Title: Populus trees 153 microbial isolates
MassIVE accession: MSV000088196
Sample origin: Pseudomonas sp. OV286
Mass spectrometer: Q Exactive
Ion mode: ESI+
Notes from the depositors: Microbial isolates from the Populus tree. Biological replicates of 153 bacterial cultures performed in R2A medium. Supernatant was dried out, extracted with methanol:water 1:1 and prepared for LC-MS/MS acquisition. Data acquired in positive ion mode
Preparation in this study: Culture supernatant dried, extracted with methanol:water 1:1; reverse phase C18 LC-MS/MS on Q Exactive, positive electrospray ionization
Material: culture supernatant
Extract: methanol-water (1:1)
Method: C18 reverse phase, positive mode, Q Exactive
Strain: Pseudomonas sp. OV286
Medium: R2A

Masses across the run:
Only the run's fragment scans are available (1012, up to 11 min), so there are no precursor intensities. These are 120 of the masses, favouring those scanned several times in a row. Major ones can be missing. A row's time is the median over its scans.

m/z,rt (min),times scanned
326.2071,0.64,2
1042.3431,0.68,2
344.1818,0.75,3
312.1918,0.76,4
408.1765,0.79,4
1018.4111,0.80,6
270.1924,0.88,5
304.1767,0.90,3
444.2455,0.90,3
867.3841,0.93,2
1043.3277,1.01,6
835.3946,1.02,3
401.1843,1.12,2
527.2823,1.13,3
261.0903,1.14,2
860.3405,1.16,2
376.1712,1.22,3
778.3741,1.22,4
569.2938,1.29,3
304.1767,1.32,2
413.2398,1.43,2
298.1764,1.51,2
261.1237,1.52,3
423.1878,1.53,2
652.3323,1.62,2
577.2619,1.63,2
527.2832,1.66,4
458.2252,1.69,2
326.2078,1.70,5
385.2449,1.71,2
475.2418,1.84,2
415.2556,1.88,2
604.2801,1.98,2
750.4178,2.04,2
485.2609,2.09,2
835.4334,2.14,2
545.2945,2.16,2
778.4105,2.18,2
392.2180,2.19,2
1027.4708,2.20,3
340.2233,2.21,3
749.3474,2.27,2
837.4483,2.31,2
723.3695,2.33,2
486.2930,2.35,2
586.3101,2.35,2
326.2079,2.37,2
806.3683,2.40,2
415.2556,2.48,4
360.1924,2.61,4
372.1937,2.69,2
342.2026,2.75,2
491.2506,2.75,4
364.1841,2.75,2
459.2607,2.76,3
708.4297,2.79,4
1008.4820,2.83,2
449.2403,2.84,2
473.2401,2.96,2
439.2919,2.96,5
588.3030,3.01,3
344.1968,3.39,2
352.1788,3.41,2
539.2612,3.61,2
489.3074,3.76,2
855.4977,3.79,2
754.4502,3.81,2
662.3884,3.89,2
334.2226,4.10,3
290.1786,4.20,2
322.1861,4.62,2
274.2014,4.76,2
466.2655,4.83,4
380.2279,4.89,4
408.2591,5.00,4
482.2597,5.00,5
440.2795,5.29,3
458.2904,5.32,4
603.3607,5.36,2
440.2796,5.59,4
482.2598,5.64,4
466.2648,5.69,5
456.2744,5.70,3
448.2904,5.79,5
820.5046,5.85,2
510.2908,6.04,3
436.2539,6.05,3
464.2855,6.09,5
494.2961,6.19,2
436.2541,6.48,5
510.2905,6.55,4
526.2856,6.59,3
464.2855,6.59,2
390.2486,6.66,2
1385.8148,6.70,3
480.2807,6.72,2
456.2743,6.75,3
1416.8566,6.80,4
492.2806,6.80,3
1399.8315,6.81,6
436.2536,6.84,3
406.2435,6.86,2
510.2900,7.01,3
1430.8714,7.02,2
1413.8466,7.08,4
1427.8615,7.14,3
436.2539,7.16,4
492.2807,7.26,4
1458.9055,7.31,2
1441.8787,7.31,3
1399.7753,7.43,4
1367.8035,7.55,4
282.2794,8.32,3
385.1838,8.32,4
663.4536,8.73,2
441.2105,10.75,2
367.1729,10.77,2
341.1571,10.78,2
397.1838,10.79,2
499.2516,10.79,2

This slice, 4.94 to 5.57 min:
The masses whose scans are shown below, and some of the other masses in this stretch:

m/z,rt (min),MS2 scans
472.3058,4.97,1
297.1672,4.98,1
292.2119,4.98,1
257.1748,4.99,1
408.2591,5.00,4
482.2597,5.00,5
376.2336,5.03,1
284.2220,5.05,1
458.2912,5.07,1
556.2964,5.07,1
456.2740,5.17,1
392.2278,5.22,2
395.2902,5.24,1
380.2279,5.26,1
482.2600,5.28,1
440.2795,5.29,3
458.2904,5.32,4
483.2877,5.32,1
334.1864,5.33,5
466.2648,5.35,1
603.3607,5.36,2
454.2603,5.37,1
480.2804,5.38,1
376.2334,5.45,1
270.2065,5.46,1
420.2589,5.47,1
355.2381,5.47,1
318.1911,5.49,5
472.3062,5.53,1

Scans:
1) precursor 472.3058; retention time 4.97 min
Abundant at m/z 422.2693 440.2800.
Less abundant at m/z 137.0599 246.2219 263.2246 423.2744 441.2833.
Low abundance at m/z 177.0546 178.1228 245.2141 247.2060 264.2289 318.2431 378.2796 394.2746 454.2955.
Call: Ion formula C28H42NO5+; adduct and structure open.
Annotated peaks: 454.2955 C28H40NO4+; 440.2800 C27H38NO4+; 422.2693 C27H36NO3+; 394.2746 C26H36NO2+; 263.2246 C17H29NO+•; 246.2219 C17H28N+; 178.1228 C11H16NO+; 137.0599 C8H9O2+

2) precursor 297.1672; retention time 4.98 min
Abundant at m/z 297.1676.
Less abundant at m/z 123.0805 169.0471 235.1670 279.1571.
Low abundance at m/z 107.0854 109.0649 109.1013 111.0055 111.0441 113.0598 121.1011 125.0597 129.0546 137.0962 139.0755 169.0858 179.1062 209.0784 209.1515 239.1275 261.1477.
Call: Ion C14H26NaO5+, likely [M+Na]+ of C14H26O5; structure open.
Annotated peaks: 297.1676 precursor; 279.1571 C14H24NaO4+; 235.1670 C13H24NaO2+; 209.1515 C11H22NaO2+; 209.0784 C9H14NaO4+; 179.1062 C11H15O2+; 169.0858 C9H13O3+; 169.0471 C6H10NaO4+; 139.0755 C8H11O2+; 137.0962 C9H13O+; 129.0546 C6H9O3+; 125.0597 C7H9O2+; 123.0805 C8H11O+; 121.1011 C9H13+; 113.0598 C6H9O2+; 111.0441 C6H7O2+; 111.0055 C3H4NaO3+; 109.1013 C8H13+; 109.0649 C7H9O+; 107.0854 C8H11+

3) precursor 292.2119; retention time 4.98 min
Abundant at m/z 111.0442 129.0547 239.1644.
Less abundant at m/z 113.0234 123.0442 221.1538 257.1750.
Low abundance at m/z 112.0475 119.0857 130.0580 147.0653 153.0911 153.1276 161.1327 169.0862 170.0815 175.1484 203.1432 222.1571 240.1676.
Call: Elutes with scan 2, and together they fit one molecule, C14H26O5, as [M+Na]+ there and [M+NH4]+ here. The ion is then C14H30NO5+.
Annotated peaks: 257.1750 C14H25O4+; 239.1644 C14H23O3+; 221.1538 C14H21O2+; 161.1327 C12H17+; 153.1276 C10H17O+; 147.0653 C6H11O4+; 129.0547 C6H9O3+; 123.0442 C7H7O2+; 113.0234 C5H5O3+; 111.0442 C6H7O2+

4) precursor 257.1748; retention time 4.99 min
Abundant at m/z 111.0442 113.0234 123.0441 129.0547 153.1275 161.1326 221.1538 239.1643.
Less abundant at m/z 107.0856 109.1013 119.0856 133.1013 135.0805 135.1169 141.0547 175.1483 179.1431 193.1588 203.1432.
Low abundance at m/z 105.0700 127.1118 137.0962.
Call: Ion C14H25O4+, likely [M+H]+ of C14H24O4; structure open.
Annotated peaks: 239.1643 C14H23O3+; 221.1538 C14H21O2+; 203.1432 C14H19O+; 193.1588 C13H21O+; 179.1431 C12H19O+; 175.1483 C13H19+; 161.1326 C12H17+; 153.1275 C10H17O+; 141.0547 C7H9O3+; 137.0962 C9H13O+; 135.1169 C10H15+; 135.0805 C9H11O+; 133.1013 C10H13+; 129.0547 C6H9O3+; 127.1118 C8H15O+; 123.0441 C7H7O2+; 119.0856 C9H11+; 113.0234 C5H5O3+; 111.0442 C6H7O2+; 109.1013 C8H13+; 107.0856 C8H11+; 105.0700 C8H9+

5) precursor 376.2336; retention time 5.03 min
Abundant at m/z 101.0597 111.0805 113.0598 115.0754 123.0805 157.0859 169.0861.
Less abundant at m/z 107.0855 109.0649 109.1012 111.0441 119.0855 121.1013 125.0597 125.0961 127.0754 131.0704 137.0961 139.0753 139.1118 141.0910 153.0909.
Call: Ion C18H34NO7+, likely [M+NH4]+ of C18H30O7; structure open.
Annotated peaks: 169.0861 C9H13O3+; 157.0859 C8H13O3+; 153.0909 C9H13O2+; 141.0910 C8H13O2+; 139.1118 C9H15O+; 139.0753 C8H11O2+; 137.0961 C9H13O+; 131.0704 C6H11O3+; 127.0754 C7H11O2+; 125.0961 C8H13O+; 125.0597 C7H9O2+; 123.0805 C8H11O+; 121.1013 C9H13+; 119.0855 C9H11+; 115.0754 C6H11O2+; 113.0598 C6H9O2+; 111.0805 C7H11O+; 111.0441 C6H7O2+; 109.1012 C8H13+; 109.0649 C7H9O+; 107.0855 C8H11+; 101.0597 C5H9O2+

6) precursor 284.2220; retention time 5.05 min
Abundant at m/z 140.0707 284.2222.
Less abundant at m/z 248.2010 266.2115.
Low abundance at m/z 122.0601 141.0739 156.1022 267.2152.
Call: Ion C16H30NO3+, likely [M+H]+ of C16H29NO3; structure open.
Annotated peaks: 284.2222 precursor; 266.2115 C16H28NO2+; 248.2010 C16H26NO+; 140.0707 C7H10NO2+; 122.0601 C7H8NO+

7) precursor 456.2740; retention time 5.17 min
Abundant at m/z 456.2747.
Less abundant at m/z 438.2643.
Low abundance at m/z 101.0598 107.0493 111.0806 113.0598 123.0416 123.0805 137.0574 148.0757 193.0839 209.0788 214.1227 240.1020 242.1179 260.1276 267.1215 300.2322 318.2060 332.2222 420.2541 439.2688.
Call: Best ion formula, uncertain: C27H38NO5+.
Annotated peaks: 456.2747 precursor; 438.2643 C27H36NO4+; 420.2541 C27H34NO3+; 332.2222 C20H30NO3+; 318.2060 C19H28NO3+; 300.2322 C20H30NO+; 260.1276 C15H18NO3+; 242.1179 C15H16NO2+; 240.1020 C15H14NO2+; 214.1227 C14H16NO+; 148.0757 C9H10NO+; 123.0805 C8H11O+; 113.0598 C6H9O2+; 111.0806 C7H11O+; 107.0493 C7H7O+; 101.0598 C5H9O2+

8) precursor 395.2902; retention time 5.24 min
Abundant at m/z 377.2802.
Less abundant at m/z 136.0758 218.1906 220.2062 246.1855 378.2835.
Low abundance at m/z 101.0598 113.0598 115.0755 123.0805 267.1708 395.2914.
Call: Ion formula C22H39N2O4+; adduct and structure open. Class: Carboxylic acids and derivatives.
Annotated peaks: 395.2914 precursor; 377.2802 C22H37N2O3+; 267.1708 C14H23N2O3+; 246.1855 C16H24NO+; 220.2062 C15H26N+; 218.1906 C15H24N+; 136.0758 C8H10NO+; 123.0805 C8H11O+

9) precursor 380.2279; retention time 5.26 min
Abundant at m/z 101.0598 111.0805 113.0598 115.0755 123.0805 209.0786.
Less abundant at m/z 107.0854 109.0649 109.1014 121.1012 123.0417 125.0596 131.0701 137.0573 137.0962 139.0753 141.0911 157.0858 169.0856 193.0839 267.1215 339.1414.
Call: Ion C17H34NO8+, likely [M+NH4]+ of C17H30O8; structure open.
Annotated peaks: 169.0856 C9H13O3+; 157.0858 C8H13O3+; 141.0911 C8H13O2+; 139.0753 C8H11O2+; 137.0962 C9H13O+; 131.0701 C6H11O3+; 125.0596 C7H9O2+; 123.0805 C8H11O+; 121.1012 C9H13+; 115.0755 C6H11O2+; 113.0598 C6H9O2+; 111.0805 C7H11O+; 109.1014 C8H13+; 109.0649 C7H9O+; 107.0854 C8H11+; 101.0598 C5H9O2+

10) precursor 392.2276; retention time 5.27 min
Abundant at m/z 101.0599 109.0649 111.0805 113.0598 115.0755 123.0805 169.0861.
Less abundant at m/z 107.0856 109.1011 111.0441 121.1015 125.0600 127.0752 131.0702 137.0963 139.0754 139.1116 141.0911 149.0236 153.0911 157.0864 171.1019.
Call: Ion C18H34NO8+, likely [M+NH4]+ of C18H30O8; structure open.
Annotated peaks: 171.1019 C9H15O3+; 169.0861 C9H13O3+; 157.0864 C8H13O3+; 153.0911 C9H13O2+; 149.0236 C8H5O3+; 141.0911 C8H13O2+; 139.1116 C9H15O+; 139.0754 C8H11O2+; 137.0963 C9H13O+; 131.0702 C6H11O3+; 127.0752 C7H11O2+; 125.0600 C7H9O2+; 123.0805 C8H11O+; 121.1015 C9H13+; 115.0755 C6H11O2+; 113.0598 C6H9O2+; 111.0805 C7H11O+; 111.0441 C6H7O2+; 109.1011 C8H13+; 109.0649 C7H9O+; 107.0856 C8H11+; 101.0599 C5H9O2+

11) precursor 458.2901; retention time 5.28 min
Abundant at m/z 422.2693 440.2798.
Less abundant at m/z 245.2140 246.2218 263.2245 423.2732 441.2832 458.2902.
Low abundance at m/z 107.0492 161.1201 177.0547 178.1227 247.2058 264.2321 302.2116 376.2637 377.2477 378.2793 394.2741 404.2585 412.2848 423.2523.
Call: Ion formula C27H40NO5+; adduct and structure open.
Annotated peaks: 458.2902 precursor; 440.2798 C27H38NO4+; 423.2523 C27H35O4+; 422.2693 C27H36NO3+; 412.2848 C26H38NO3+; 404.2585 C27H34NO2+; 394.2741 C26H36NO2+; 378.2793 C26H36NO+; 302.2116 C19H28NO2+; 264.2321 C17H30NO+; 263.2245 C17H29NO+•; 247.2058 C17H27O+; 246.2218 C17H28N+; 245.2140 C17H27N+•; 178.1227 C11H16NO+; 177.0547 C10H9O3+; 107.0492 C7H7O+

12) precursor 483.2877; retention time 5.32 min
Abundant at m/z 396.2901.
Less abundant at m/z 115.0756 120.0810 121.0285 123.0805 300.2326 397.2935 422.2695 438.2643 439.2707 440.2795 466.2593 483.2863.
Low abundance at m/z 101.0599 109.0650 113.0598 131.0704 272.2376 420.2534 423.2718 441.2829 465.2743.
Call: Best ion formula, uncertain: C28H39N2O5+.
Annotated peaks: 483.2863 precursor; 466.2593 C28H36NO5+; 465.2743 C28H37N2O4+; 440.2795 C27H38NO4+; 438.2643 C27H36NO4+; 422.2695 C27H36NO3+; 420.2534 C27H34NO3+; 396.2901 C26H38NO2+; 300.2326 C20H30NO+; 272.2376 C19H30N+; 131.0704 C6H11O3+; 123.0805 C8H11O+; 121.0285 C7H5O2+; 120.0810 C8H10N+; 115.0756 C6H11O2+; 113.0598 C6H9O2+; 109.0650 C7H9O+; 101.0599 C5H9O2+

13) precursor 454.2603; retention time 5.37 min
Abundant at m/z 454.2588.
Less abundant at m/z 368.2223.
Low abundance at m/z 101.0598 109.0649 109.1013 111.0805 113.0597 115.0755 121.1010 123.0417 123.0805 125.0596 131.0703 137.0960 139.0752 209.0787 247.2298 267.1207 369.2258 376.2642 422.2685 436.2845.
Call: Low-mass fragments fit 137.0960 C9H13O+, 131.0703 C6H11O3+, 123.0805 C8H11O+, 115.0755 C6H11O2+, 113.0597 C6H9O2+, 111.0805 C7H11O+, 101.0598 C5H9O2+. Candidate ion formulas, none certain: C27H36NO5+, score 0.46.

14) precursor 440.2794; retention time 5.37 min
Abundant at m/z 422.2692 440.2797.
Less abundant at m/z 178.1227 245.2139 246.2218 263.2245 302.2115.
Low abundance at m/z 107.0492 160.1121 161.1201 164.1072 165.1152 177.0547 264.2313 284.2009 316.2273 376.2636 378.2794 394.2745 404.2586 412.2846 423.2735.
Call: Ion formula C27H38NO4+; adduct and structure open. Class: Carboxylic acids and derivatives.
Annotated peaks: 440.2797 precursor; 422.2692 C27H36NO3+; 412.2846 C26H38NO3+; 404.2586 C27H34NO2+; 394.2745 C26H36NO2+; 378.2794 C26H36NO+; 376.2636 C26H34NO+; 316.2273 C20H30NO2+; 302.2115 C19H28NO2+; 284.2009 C19H26NO+; 263.2245 C17H29NO+•; 246.2218 C17H28N+; 245.2139 C17H27N+•; 178.1227 C11H16NO+; 177.0547 C10H9O3+; 164.1072 C10H14NO+; 161.1201 C11H15N+•; 160.1121 C11H14N+; 107.0492 C7H7O+

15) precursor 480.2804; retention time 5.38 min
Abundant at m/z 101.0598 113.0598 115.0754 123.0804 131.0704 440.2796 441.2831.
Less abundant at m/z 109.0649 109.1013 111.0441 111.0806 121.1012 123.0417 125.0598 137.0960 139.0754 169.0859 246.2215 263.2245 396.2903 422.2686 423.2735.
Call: Low-mass fragments fit 137.0960 C9H13O+, 131.0704 C6H11O3+, 125.0598 C7H9O2+, 123.0804 C8H11O+, 121.1012 C9H13+, 115.0754 C6H11O2+, 113.0598 C6H9O2+, 111.0806 C7H11O+, 111.0441 C6H7O2+, 109.1013 C8H13+, 109.0649 C7H9O+, 101.0598 C5H9O2+.

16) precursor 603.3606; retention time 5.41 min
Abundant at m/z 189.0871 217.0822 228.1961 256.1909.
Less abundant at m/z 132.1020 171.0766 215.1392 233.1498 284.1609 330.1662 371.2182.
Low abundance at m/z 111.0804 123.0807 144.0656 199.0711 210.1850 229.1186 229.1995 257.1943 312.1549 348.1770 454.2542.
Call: Ion C28H51N4O10+, likely [M+H]+ of C28H50N4O10; structure open.
Annotated peaks: 371.2182 C18H31N2O6+; 330.1662 C14H24N3O6+; 312.1549 C14H22N3O5+; 284.1609 C13H22N3O4+; 256.1909 C14H26NO3+; 233.1498 C10H21N2O4+; 229.1186 C10H17N2O4+; 228.1961 C13H26NO2+; 217.0822 C8H13N2O5+; 215.1392 C10H19N2O3+; 199.0711 C8H11N2O4+; 189.0871 C7H13N2O4+; 171.0766 C7H11N2O3+; 144.0656 C6H10NO3+; 132.1020 C6H14NO2+; 123.0807 C8H11O+

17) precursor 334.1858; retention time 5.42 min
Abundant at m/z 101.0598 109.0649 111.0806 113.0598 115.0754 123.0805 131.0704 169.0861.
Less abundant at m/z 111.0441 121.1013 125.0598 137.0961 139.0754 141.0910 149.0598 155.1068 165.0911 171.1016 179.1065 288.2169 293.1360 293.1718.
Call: Ion C15H28NO7+, likely [M+NH4]+ of C15H24O7; structure open.
Annotated peaks: 179.1065 C11H15O2+; 171.1016 C9H15O3+; 169.0861 C9H13O3+; 165.0911 C10H13O2+; 155.1068 C9H15O2+; 149.0598 C9H9O2+; 141.0910 C8H13O2+; 139.0754 C8H11O2+; 137.0961 C9H13O+; 131.0704 C6H11O3+; 125.0598 C7H9O2+; 123.0805 C8H11O+; 121.1013 C9H13+; 115.0754 C6H11O2+; 113.0598 C6H9O2+; 111.0806 C7H11O+; 111.0441 C6H7O2+; 109.0649 C7H9O+; 101.0598 C5H9O2+

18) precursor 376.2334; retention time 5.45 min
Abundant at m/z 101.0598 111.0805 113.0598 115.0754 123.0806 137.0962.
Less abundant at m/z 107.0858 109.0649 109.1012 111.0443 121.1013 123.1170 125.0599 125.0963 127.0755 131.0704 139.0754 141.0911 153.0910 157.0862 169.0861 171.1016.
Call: Ion C18H34NO7+, likely [M+NH4]+ of C18H30O7; structure open.
Annotated peaks: 171.1016 C9H15O3+; 169.0861 C9H13O3+; 157.0862 C8H13O3+; 153.0910 C9H13O2+; 141.0911 C8H13O2+; 139.0754 C8H11O2+; 137.0962 C9H13O+; 131.0704 C6H11O3+; 127.0755 C7H11O2+; 125.0963 C8H13O+; 125.0599 C7H9O2+; 123.1170 C9H15+; 123.0806 C8H11O+; 121.1013 C9H13+; 115.0754 C6H11O2+; 113.0598 C6H9O2+; 111.0805 C7H11O+; 111.0443 C6H7O2+; 109.1012 C8H13+; 109.0649 C7H9O+; 107.0858 C8H11+; 101.0598 C5H9O2+

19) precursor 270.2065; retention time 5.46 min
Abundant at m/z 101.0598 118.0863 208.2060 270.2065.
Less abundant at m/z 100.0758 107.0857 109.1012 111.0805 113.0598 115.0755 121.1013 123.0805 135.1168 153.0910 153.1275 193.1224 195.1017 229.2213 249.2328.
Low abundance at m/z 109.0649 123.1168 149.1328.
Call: Ion formula C15H28NO3+; adduct and structure open.
Annotated peaks: 270.2065 precursor; 208.2060 C14H26N+; 193.1224 C12H17O2+; 153.1275 C10H17O+; 153.0910 C9H13O2+; 149.1328 C11H17+; 135.1168 C10H15+; 123.1168 C9H15+; 123.0805 C8H11O+; 121.1013 C9H13+; 118.0863 C5H12NO2+; 115.0755 C6H11O2+; 113.0598 C6H9O2+; 111.0805 C7H11O+; 109.1012 C8H13+; 109.0649 C7H9O+; 107.0857 C8H11+; 101.0598 C5H9O2+; 100.0758 C5H10NO+

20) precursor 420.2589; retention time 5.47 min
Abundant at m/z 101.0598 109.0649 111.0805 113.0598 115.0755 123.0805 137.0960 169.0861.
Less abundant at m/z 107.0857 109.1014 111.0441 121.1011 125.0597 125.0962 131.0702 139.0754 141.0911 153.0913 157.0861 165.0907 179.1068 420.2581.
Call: Ion C20H38NO8+, likely [M+NH4]+ of C20H34O8; structure open.
Annotated peaks: 420.2581 precursor; 179.1068 C11H15O2+; 169.0861 C9H13O3+; 165.0907 C10H13O2+; 157.0861 C8H13O3+; 153.0913 C9H13O2+; 141.0911 C8H13O2+; 139.0754 C8H11O2+; 137.0960 C9H13O+; 131.0702 C6H11O3+; 125.0962 C8H13O+; 125.0597 C7H9O2+; 123.0805 C8H11O+; 121.1011 C9H13+; 115.0755 C6H11O2+; 113.0598 C6H9O2+; 111.0805 C7H11O+; 111.0441 C6H7O2+; 109.1014 C8H13+; 109.0649 C7H9O+; 107.0857 C8H11+; 101.0598 C5H9O2+

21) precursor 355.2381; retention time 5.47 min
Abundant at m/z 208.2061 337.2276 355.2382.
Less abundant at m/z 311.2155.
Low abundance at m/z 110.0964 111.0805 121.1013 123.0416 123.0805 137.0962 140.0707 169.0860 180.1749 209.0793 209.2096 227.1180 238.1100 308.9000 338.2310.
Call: Ion formula C22H31N2O2+; adduct and structure open.
Annotated peaks: 355.2382 precursor; 337.2276 C22H29N2O+; 208.2061 C14H26N+; 180.1749 C12H22N+; 123.0805 C8H11O+

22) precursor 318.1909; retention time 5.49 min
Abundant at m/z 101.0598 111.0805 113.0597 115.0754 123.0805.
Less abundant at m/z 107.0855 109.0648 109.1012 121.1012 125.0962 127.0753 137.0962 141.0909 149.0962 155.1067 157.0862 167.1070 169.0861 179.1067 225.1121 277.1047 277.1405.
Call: Ion C15H28NO6+, likely [M+NH4]+ of C15H24O6; structure open.
Annotated peaks: 225.1121 C12H17O4+; 169.0861 C9H13O3+; 167.1070 C10H15O2+; 157.0862 C8H13O3+; 155.1067 C9H15O2+; 149.0962 C10H13O+; 141.0909 C8H13O2+; 137.0962 C9H13O+; 127.0753 C7H11O2+; 125.0962 C8H13O+; 123.0805 C8H11O+; 121.1012 C9H13+; 115.0754 C6H11O2+; 113.0597 C6H9O2+; 111.0805 C7H11O+; 109.1012 C8H13+; 109.0648 C7H9O+; 107.0855 C8H11+; 101.0598 C5H9O2+

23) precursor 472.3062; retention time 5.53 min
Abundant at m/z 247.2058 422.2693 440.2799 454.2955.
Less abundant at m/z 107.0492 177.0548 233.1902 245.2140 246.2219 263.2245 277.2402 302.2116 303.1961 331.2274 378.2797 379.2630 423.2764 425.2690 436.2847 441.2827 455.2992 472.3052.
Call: Ion formula C28H42NO5+; adduct and structure open.
Annotated peaks: 472.3052 precursor; 454.2955 C28H40NO4+; 440.2799 C27H38NO4+; 436.2847 C28H38NO3+; 425.2690 C27H37O4+; 423.2764 C27H37NO3+•; 422.2693 C27H36NO3+; 379.2630 C26H35O2+; 378.2797 C26H36NO+; 331.2274 C21H31O3+; 303.1961 C19H27O3+; 302.2116 C19H28NO2+; 247.2058 C17H27O+; 246.2219 C17H28N+; 245.2140 C17H27N+•; 233.1902 C16H25O+; 177.0548 C10H9O3+; 107.0492 C7H7O+

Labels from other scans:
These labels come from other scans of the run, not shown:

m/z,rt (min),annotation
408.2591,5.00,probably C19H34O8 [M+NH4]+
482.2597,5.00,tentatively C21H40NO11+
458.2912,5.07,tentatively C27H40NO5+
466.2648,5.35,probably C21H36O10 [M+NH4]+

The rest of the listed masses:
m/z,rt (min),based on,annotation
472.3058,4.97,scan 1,C28H42NO5+
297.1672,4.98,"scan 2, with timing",probably [M+Na]+ of the molecule that gives 292.2119 (C14H26O5)
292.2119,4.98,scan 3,probably C14H26O5 [M+NH4]+
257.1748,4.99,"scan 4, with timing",probably [M+H-H2O]+ of the molecule that gives 292.2119 (C14H26O5)
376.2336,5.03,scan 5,probably C18H30O7 [M+NH4]+
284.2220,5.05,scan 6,probably C16H29NO3 [M+H]+
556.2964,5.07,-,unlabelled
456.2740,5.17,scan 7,tentatively C27H38NO5+
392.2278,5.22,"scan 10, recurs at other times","probably C18H30O8 [M+NH4]+ (perhaps background, or a peak's tail)"
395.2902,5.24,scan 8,C22H39N2O4+
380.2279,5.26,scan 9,probably C17H30O8 [M+NH4]+
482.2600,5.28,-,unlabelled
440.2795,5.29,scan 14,C27H38NO4+
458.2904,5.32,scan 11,C27H40NO5+
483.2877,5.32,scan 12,tentatively C28H39N2O5+
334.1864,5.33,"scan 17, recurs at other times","probably C15H24O7 [M+NH4]+ (perhaps background, or a peak's tail)"
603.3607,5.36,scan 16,probably C28H50N4O10 [M+H]+
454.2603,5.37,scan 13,unlabelled
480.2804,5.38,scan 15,unlabelled
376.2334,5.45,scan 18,probably C18H30O7 [M+NH4]+
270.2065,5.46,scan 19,C15H28NO3+
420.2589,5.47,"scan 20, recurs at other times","probably C20H34O8 [M+NH4]+ (perhaps background, or a peak's tail)"
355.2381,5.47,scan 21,C22H31N2O2+
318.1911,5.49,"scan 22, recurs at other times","probably C15H24O6 [M+NH4]+ (perhaps background, or a peak's tail)"
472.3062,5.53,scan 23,C28H42NO5+

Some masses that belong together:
- At 4.98 min, 3 masses probably come from one molecule, C14H26O5: 292.2119 [M+NH4]+, 297.1672 [M+Na]+ and 257.1748 [M+H-H2O]+.